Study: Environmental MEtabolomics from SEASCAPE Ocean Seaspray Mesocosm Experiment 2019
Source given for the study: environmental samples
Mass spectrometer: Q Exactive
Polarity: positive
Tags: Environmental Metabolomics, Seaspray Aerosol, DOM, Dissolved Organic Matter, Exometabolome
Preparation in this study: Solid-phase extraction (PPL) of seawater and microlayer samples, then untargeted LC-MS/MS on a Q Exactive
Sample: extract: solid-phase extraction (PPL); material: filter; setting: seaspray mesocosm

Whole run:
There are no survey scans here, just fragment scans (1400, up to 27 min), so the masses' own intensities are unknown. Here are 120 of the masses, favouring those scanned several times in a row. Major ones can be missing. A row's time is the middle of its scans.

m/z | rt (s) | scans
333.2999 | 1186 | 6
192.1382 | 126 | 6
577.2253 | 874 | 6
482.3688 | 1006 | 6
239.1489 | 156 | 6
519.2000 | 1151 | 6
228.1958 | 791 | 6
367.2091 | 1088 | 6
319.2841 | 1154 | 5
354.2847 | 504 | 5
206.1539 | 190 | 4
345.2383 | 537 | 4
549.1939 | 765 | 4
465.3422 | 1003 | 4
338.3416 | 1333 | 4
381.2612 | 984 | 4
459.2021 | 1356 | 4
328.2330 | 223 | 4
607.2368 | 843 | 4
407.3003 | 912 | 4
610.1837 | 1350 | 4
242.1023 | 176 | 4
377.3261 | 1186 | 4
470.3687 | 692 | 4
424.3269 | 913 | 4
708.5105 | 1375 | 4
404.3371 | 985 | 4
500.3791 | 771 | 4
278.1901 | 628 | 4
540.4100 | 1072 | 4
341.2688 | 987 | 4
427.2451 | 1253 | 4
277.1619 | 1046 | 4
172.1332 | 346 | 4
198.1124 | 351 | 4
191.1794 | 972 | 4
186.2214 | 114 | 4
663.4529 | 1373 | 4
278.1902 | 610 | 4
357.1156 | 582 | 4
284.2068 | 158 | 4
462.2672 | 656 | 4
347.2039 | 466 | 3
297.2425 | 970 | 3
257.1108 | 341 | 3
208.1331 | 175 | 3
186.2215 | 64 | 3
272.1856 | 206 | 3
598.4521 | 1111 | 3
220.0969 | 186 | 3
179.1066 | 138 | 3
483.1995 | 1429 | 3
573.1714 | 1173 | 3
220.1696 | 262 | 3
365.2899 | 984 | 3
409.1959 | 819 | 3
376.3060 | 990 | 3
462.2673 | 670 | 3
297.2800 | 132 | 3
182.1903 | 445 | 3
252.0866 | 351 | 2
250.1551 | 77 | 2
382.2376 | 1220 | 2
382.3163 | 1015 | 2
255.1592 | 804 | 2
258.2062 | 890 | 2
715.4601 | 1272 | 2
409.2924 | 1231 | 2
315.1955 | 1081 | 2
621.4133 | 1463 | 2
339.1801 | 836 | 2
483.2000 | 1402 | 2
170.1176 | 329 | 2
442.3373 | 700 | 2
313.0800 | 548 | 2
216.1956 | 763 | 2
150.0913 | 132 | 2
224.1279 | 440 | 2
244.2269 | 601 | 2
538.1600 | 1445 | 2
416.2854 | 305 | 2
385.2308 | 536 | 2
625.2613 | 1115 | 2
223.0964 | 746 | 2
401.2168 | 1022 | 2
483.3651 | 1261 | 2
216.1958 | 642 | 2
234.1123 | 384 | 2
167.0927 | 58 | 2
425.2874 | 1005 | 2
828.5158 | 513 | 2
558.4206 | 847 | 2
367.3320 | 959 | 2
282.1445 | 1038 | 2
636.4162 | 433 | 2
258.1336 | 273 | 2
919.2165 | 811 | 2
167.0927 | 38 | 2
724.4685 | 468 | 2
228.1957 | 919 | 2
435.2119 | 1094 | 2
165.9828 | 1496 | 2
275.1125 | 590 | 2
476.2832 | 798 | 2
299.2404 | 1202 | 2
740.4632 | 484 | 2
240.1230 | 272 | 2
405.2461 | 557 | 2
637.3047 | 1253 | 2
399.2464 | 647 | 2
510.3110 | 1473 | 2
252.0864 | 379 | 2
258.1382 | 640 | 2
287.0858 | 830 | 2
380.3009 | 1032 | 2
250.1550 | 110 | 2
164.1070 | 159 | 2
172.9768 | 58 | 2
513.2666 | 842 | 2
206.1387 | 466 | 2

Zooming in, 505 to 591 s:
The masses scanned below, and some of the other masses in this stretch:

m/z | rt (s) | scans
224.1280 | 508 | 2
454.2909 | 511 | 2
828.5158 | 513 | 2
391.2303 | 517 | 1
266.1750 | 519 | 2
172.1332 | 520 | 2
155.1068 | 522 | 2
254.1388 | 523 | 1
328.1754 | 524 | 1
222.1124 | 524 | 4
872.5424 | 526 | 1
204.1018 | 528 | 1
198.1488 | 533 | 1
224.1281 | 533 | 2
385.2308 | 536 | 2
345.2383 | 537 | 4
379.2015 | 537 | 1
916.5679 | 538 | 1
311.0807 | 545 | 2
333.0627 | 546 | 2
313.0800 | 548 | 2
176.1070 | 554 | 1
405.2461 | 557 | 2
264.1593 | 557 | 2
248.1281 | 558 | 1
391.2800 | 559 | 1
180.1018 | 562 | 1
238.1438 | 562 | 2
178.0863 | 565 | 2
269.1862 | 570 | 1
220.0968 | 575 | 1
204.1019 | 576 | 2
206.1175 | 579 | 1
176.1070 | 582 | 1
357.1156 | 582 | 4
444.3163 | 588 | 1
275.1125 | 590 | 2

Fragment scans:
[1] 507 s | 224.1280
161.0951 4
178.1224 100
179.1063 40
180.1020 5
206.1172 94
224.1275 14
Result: Composition C12H18NO3+; not identified further.
Annotated peaks:
  224.1275 precursor
  206.1172 C12H16NO2+ loss of H2O
  180.1020 C10H14NO2+ loss of C2H4O
  179.1063 C11H15O2+ loss of CH3NO
  178.1224 C11H16NO+ loss of CH2O2
  161.0951 C11H13O+ loss of CH5NO2

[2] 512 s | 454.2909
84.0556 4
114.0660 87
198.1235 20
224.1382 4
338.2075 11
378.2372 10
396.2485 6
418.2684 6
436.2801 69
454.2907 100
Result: Ion C23H40N3O6+, likely [M+H]+ of C23H39N3O6; structure open.
Annotated peaks:
  454.2907 precursor
  436.2801 C23H38N3O5+ loss of H2O
  418.2684 C23H36N3O4+ loss of 2 H2O
  396.2485 C20H34N3O5+ loss of C3H6O
  378.2372 C20H32N3O4+ loss of C3H8O2
  338.2075 C17H28N3O4+ loss of C6H12O2
  224.1382 C11H18N3O2+
  198.1235 C9H16N3O2+
  114.0660 C4H8N3O+
  84.0556 C3H6N3+

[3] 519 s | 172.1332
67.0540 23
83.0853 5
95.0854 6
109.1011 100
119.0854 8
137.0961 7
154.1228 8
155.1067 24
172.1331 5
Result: Composition C9H18NO2+; not identified further.
Annotated peaks:
  172.1331 precursor
  155.1067 C9H15O2+ loss of NH3
  154.1228 C9H16NO+ loss of H2O
  137.0961 C9H13O+ loss of H2O + NH3
  119.0854 C9H11+ loss of 2 H2O + NH3
  109.1011 C8H13+ loss of CH5NO2
  95.0854 C7H11+ loss of C2H7NO2
  83.0853 C6H11+ loss of C3H7NO2
  67.0540 C5H7+ loss of C4H11NO2

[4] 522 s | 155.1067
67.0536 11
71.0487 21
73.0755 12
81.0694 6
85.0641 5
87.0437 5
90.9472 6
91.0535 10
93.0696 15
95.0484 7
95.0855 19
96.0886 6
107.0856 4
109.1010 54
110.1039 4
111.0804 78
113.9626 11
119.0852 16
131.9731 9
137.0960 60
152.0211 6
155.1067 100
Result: Composition C9H15O2+; not identified further.
Annotated peaks:
  155.1067 precursor
  137.0960 C9H13O+ loss of H2O
  119.0852 C9H11+ loss of 2 H2O
  111.0804 C7H11O+ loss of C2H4O
  109.1010 C8H13+ loss of CH2O2
  107.0856 C8H11+ loss of CH4O2
  95.0855 C7H11+ loss of C2H4O2
  95.0484 C6H7O+ loss of C3H8O
  93.0696 C7H9+ loss of C2H6O2
  91.0535 C7H7+
  87.0437 C4H7O2+ loss of C5H8
  85.0641 C5H9O+ loss of C4H6O
  81.0694 C6H9+ loss of C3H6O2
  71.0487 C4H7O+ loss of C5H8O
  67.0536 C5H7+ loss of C4H8O2

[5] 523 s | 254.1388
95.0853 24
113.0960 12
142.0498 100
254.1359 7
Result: Composition C13H20NO4+; not identified further.
Annotated peaks:
  254.1359 precursor
  142.0498 C6H8NO3+ loss of C7H12O
  113.0960 C7H13O+ loss of C6H7NO3
  95.0853 C7H11+ loss of C6H9NO4

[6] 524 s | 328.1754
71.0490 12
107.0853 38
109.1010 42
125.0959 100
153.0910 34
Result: Best ion formula, uncertain: C16H26NO6+.
Annotated peaks:
  153.0910 C9H13O2+ loss of C7H13NO4
  125.0959 C8H13O+
  109.1010 C8H13+
  107.0853 C8H11+
  71.0490 C4H7O+

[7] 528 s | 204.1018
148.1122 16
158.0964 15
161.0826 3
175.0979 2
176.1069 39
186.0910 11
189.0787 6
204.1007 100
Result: Composition C12H14NO2+; not identified further.
Annotated peaks:
  204.1007 precursor
  189.0787 C11H11NO2+•
  186.0910 C12H12NO+ loss of H2O
  176.1069 C11H14NO+ loss of CO
  158.0964 C11H12N+ loss of CH2O2
  148.1122 C10H14N+ loss of C2O2

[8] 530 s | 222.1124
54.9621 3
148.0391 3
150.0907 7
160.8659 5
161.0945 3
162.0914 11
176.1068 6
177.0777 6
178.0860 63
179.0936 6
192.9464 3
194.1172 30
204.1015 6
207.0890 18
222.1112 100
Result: Composition C12H16NO3+; not identified further.
Annotated peaks:
  222.1112 precursor
  207.0890 C11H13NO3+•
  204.1015 C12H14NO2+ loss of H2O
  194.1172 C11H16NO2+ loss of CO
  178.0860 C10H12NO2+ loss of C2H4O
  176.1068 C11H14NO+ loss of CH2O2
  162.0914 C10H12NO+ loss of C2H4O2
  150.0907 C9H12NO+ loss of C3H4O2
  148.0391 C8H6NO2+ loss of C4H10O

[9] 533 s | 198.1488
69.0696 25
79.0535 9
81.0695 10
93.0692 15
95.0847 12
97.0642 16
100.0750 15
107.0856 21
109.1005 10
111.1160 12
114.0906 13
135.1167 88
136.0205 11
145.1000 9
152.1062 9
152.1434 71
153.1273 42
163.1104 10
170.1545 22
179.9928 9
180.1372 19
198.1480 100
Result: Composition C11H20NO2+; not identified further.
Ranked candidates for C11H19NO2 [M+H]+:
  azacyclododecane-2,12-dione, O=C1CCCCCCCCCC(=O)N1, p=0.11
  none of these, p=0.89
Annotated peaks:
  198.1480 precursor
  180.1372 C11H18NO+ loss of H2O
  170.1545 C10H20NO+ loss of CO
  153.1273 C10H17O+ loss of CH3NO
  152.1434 C10H18N+ loss of CH2O2
  152.1062 C9H14NO+ loss of C2H6O
  145.1000 C11H13+ loss of 2 H2O + NH3
  135.1167 C10H15+ loss of CH5NO2
  114.0906 C6H12NO+ loss of C5H8O
  111.1160 C8H15+ loss of C3H5NO2
  109.1005 C8H13+ loss of C3H7NO2
  107.0856 C8H11+ loss of C3H9NO2
  100.0750 C5H10NO+ loss of C6H10O
  97.0642 C6H9O+ loss of C5H11NO
  95.0847 C7H11+ loss of C4H9NO2
  93.0692 C7H9+ loss of C4H11NO2
  81.0695 C6H9+ loss of C5H11NO2
  79.0535 C6H7+ loss of C5H13NO2
  69.0696 C5H9+ loss of C6H11NO2

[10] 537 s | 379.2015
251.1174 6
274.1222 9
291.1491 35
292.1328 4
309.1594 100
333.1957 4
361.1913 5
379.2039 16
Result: Ion C23H27N2O3+, likely [M+H]+ of C23H26N2O3; structure open.
Annotated peaks:
  379.2039 precursor
  361.1913 C23H25N2O2+ loss of H2O
  333.1957 C22H25N2O+ loss of CH2O2
  309.1594 C19H21N2O2+ loss of C4H6O
  292.1328 C19H18NO2+ loss of C4H9NO
  291.1491 C19H19N2O+ loss of C4H8O2
  274.1222 C19H16NO+ loss of C4H11NO2
  251.1174 C16H15N2O+ loss of C7H12O2

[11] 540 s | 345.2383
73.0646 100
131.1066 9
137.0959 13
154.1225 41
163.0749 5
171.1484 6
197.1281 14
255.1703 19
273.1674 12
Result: Formula candidates: C17H33N2O5+ 0.68. Top candidate: [M+H]+ of C17H32N2O5. Assuming C17H33N2O5+: fragment formulas: 255.1703 C13H23N2O3+, 197.1281 C10H17N2O2+, 171.1484 C9H19N2O+, 163.0749 C10H11O2+, 154.1225 C9H16NO+, 137.0959 C9H13O+, 131.1066 C7H15O2+, 73.0646 C4H9O+. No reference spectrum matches.

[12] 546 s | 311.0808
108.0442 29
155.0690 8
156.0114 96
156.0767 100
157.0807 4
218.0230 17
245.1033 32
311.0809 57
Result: [M+H]+, C12H14N4O4S, COc1cc(NS(=O)(=O)c2ccc(N)cc2)nc(OC)n1, Sulfadimethoxine [level 2] A positional isomer or stereoisomer could give the same spectrum.
Annotated peaks:
  311.0809 precursor
  245.1033 C12H13N4O2+ loss of H2O2S
  218.0230 C6H8N3O4S+ (*S(=O)(=O)Nc1cc(OC)nc(OC)n1)
  156.0767 C6H10N3O2+ (*Nc1cc(OC)nc(OC)n1)
  156.0114 C6H6NO2S+ (*S(=O)(=O)c1ccc(N)cc1)
  108.0442 C6H6NO+

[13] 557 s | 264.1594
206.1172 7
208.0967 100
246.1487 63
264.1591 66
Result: Ion C15H22NO3+, likely [M+H]+ of C15H21NO3; structure open.
Annotated peaks:
  264.1591 precursor
  246.1487 C15H20NO2+ loss of H2O
  208.0967 C11H14NO3+ loss of C4H8
  206.1172 C12H16NO2+ loss of C3H6O

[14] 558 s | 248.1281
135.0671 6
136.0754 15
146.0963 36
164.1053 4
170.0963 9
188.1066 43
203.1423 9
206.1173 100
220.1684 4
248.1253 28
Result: Ion C14H18NO3+, likely [M+H]+ of C14H17NO3; structure open.
Annotated peaks:
  248.1253 precursor
  206.1173 C12H16NO2+ loss of C2H2O
  188.1066 C12H14NO+ loss of C2H4O2
  170.0963 C12H12N+ loss of C2H6O3
  146.0963 C10H12N+ loss of C4H6O3
  136.0754 C8H10NO+ loss of C6H8O2

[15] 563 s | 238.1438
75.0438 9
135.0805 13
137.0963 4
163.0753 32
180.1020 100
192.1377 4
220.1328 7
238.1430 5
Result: Composition C13H20NO3+; not identified further.
Annotated peaks:
  238.1430 precursor
  220.1328 C13H18NO2+ loss of H2O
  192.1377 C12H18NO+ loss of CH2O2
  180.1020 C10H14NO2+ loss of C3H6O
  163.0753 C10H11O2+ loss of C3H9NO
  137.0963 C9H13O+ loss of C4H7NO2
  135.0805 C9H11O+ loss of C4H9NO2
  75.0438 C3H7O2+ loss of C10H13NO

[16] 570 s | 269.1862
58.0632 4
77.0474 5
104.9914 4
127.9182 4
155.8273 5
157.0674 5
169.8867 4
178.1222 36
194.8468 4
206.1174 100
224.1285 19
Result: Precursor loses C2H7N to 224.1285, C3H9NO2 to 178.1222. Formula candidates: C14H25N2O3+ 0.41. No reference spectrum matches.

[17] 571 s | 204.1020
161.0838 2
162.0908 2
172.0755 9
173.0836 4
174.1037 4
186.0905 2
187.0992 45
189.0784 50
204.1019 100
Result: Composition C12H14NO2+; not identified further.
Annotated peaks:
  204.1019 precursor
  189.0784 C11H11NO2+•
  187.0992 C12H13NO+•
  186.0905 C12H12NO+ loss of H2O
  172.0755 C11H10NO+ loss of CH4O
  162.0908 C10H12NO+ loss of C2H2O

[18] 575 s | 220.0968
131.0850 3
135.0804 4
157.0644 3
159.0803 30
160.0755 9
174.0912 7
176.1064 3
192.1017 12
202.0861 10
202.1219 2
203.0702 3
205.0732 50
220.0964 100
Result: Composition C12H14NO3+; not identified further.
Annotated peaks:
  220.0964 precursor
  205.0732 C11H11NO3+•
  203.0702 C12H11O3+ loss of NH3
  202.0861 C12H12NO2+ loss of H2O
  192.1017 C11H14NO2+ loss of CO
  176.1064 C11H14NO+ loss of CO2
  174.0912 C11H12NO+ loss of CH2O2
  160.0755 C10H10NO+ loss of C2H4O2
  159.0803 C11H11O+ loss of CH3NO2
  157.0644 C11H9O+ loss of CH5NO2
  135.0804 C9H11O+ loss of C3H3NO2
  131.0850 C10H11+ loss of C2H3NO3

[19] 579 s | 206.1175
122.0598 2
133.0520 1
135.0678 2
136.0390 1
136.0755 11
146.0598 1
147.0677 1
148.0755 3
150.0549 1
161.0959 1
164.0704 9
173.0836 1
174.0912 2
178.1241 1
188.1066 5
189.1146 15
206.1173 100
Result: Composition C12H16NO2+; not identified further.
Annotated peaks:
  206.1173 precursor
  189.1146 C12H15NO+•
  188.1066 C12H14NO+ loss of H2O
  174.0912 C11H12NO+ loss of CH4O
  164.0704 C9H10NO2+ loss of C3H6
  161.0959 C11H13O+ loss of CH3NO
  150.0549 C8H8NO2+ loss of C4H8
  148.0755 C9H10NO+ loss of C3H6O
  146.0598 C9H8NO+ loss of C3H8O
  136.0755 C8H10NO+ loss of C4H6O
  136.0390 C7H6NO2+ loss of C5H10
  135.0678 C8H9NO+•
  122.0598 C7H8NO+ loss of C5H8O

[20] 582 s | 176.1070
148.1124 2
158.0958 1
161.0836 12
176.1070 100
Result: Ion C11H14NO+, likely [M+H]+ of C11H13NO; structure open.
Ranked candidates:
  P-Dimethylaminocinnamaldehyde, CN(C)c1ccc(C=CC=O)cc1 as [M+H]+, p=0.05
  Methedrone, CNC(C)C(=O)c1ccc(OC)cc1 as [M+H-H2O]+, p=0.05
  none of these, p=0.90
Annotated peaks:
  176.1070 precursor
  161.0836 C10H11NO+•
  158.0958 C11H12N+ loss of H2O
  148.1124 C10H14N+ loss of CO

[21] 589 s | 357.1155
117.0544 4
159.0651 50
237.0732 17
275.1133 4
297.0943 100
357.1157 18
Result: Ion C14H22NaO9+, likely [M+Na]+ of C14H22O9; structure open.
Ranked candidates for C14H22O9 [M+Na]+:
  [2-acetyloxy-3-(2,3-diacetyloxypropoxy)propyl] acetate, CC(=O)OCC(COCC(COC(C)=O)OC(C)=O)OC(C)=O, p=0.43
  CC(=O)OCC(COC(C)=O)OCC(COC(C)=O)OC(C)=O, p=0.13
  CC(=O)OCC(COC(C)=O)OC(COC(C)=O)COC(C)=O, p=0.09
  none of these, p=0.35
Annotated peaks:
  357.1157 precursor
  297.0943 C12H18NaO7+ loss of C2H4O2
  237.0732 C10H14NaO5+ loss of C4H8O4
  159.0651 C7H11O4+ loss of C7H11NaO5
  117.0544 C5H9O3+

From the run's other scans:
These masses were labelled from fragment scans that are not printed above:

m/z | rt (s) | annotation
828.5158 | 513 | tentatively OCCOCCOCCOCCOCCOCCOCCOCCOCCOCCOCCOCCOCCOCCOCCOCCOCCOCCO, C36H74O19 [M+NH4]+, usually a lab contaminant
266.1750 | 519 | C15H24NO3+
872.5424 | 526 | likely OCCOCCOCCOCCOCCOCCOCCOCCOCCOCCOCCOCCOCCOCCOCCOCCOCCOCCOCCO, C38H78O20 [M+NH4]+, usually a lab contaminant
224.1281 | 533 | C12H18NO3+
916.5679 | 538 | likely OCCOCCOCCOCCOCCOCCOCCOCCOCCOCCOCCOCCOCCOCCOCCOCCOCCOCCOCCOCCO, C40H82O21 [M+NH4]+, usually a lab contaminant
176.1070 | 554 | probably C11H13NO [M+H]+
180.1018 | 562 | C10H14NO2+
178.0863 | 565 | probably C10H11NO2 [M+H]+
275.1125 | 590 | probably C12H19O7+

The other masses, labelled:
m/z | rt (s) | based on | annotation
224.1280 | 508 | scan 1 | C12H18NO3+
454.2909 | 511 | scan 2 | probably C23H39N3O6 [M+H]+
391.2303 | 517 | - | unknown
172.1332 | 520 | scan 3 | C9H18NO2+
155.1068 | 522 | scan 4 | C9H15O2+
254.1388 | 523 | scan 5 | C13H20NO4+
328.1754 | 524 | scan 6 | tentatively C16H26NO6+
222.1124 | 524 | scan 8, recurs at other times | C12H16NO3+ (perhaps background, or a peak's tail)
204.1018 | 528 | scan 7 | C12H14NO2+
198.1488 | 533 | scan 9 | C11H20NO2+
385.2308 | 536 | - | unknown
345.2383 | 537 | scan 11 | unknown
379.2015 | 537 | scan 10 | probably C23H26N2O3 [M+H]+
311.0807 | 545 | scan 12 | putatively Sulfadimethoxine, C12H14N4O4S [M+H]+, often an added standard
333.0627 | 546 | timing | probably [M+Na]+ of the molecule that gives 311.0807 (putatively Sulfadimethoxine), often an added standard
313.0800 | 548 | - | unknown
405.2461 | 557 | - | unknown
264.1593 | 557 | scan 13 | probably C15H21NO3 [M+H]+
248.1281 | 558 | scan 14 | probably C14H17NO3 [M+H]+
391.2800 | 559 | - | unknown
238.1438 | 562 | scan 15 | C13H20NO3+
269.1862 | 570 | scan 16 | unknown
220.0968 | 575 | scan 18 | C12H14NO3+
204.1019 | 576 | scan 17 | C12H14NO2+
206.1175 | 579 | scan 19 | C12H16NO2+
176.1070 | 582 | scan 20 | probably C11H13NO [M+H]+
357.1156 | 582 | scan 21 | probably C14H22O9 [M+Na]+
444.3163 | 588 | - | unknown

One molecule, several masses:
- At 545 s, 2 masses probably come from one molecule, putatively Sulfadimethoxine (C12H14N4O4S), often an added standard: 311.0807 [M+H]+ and 333.0627 [M+Na]+.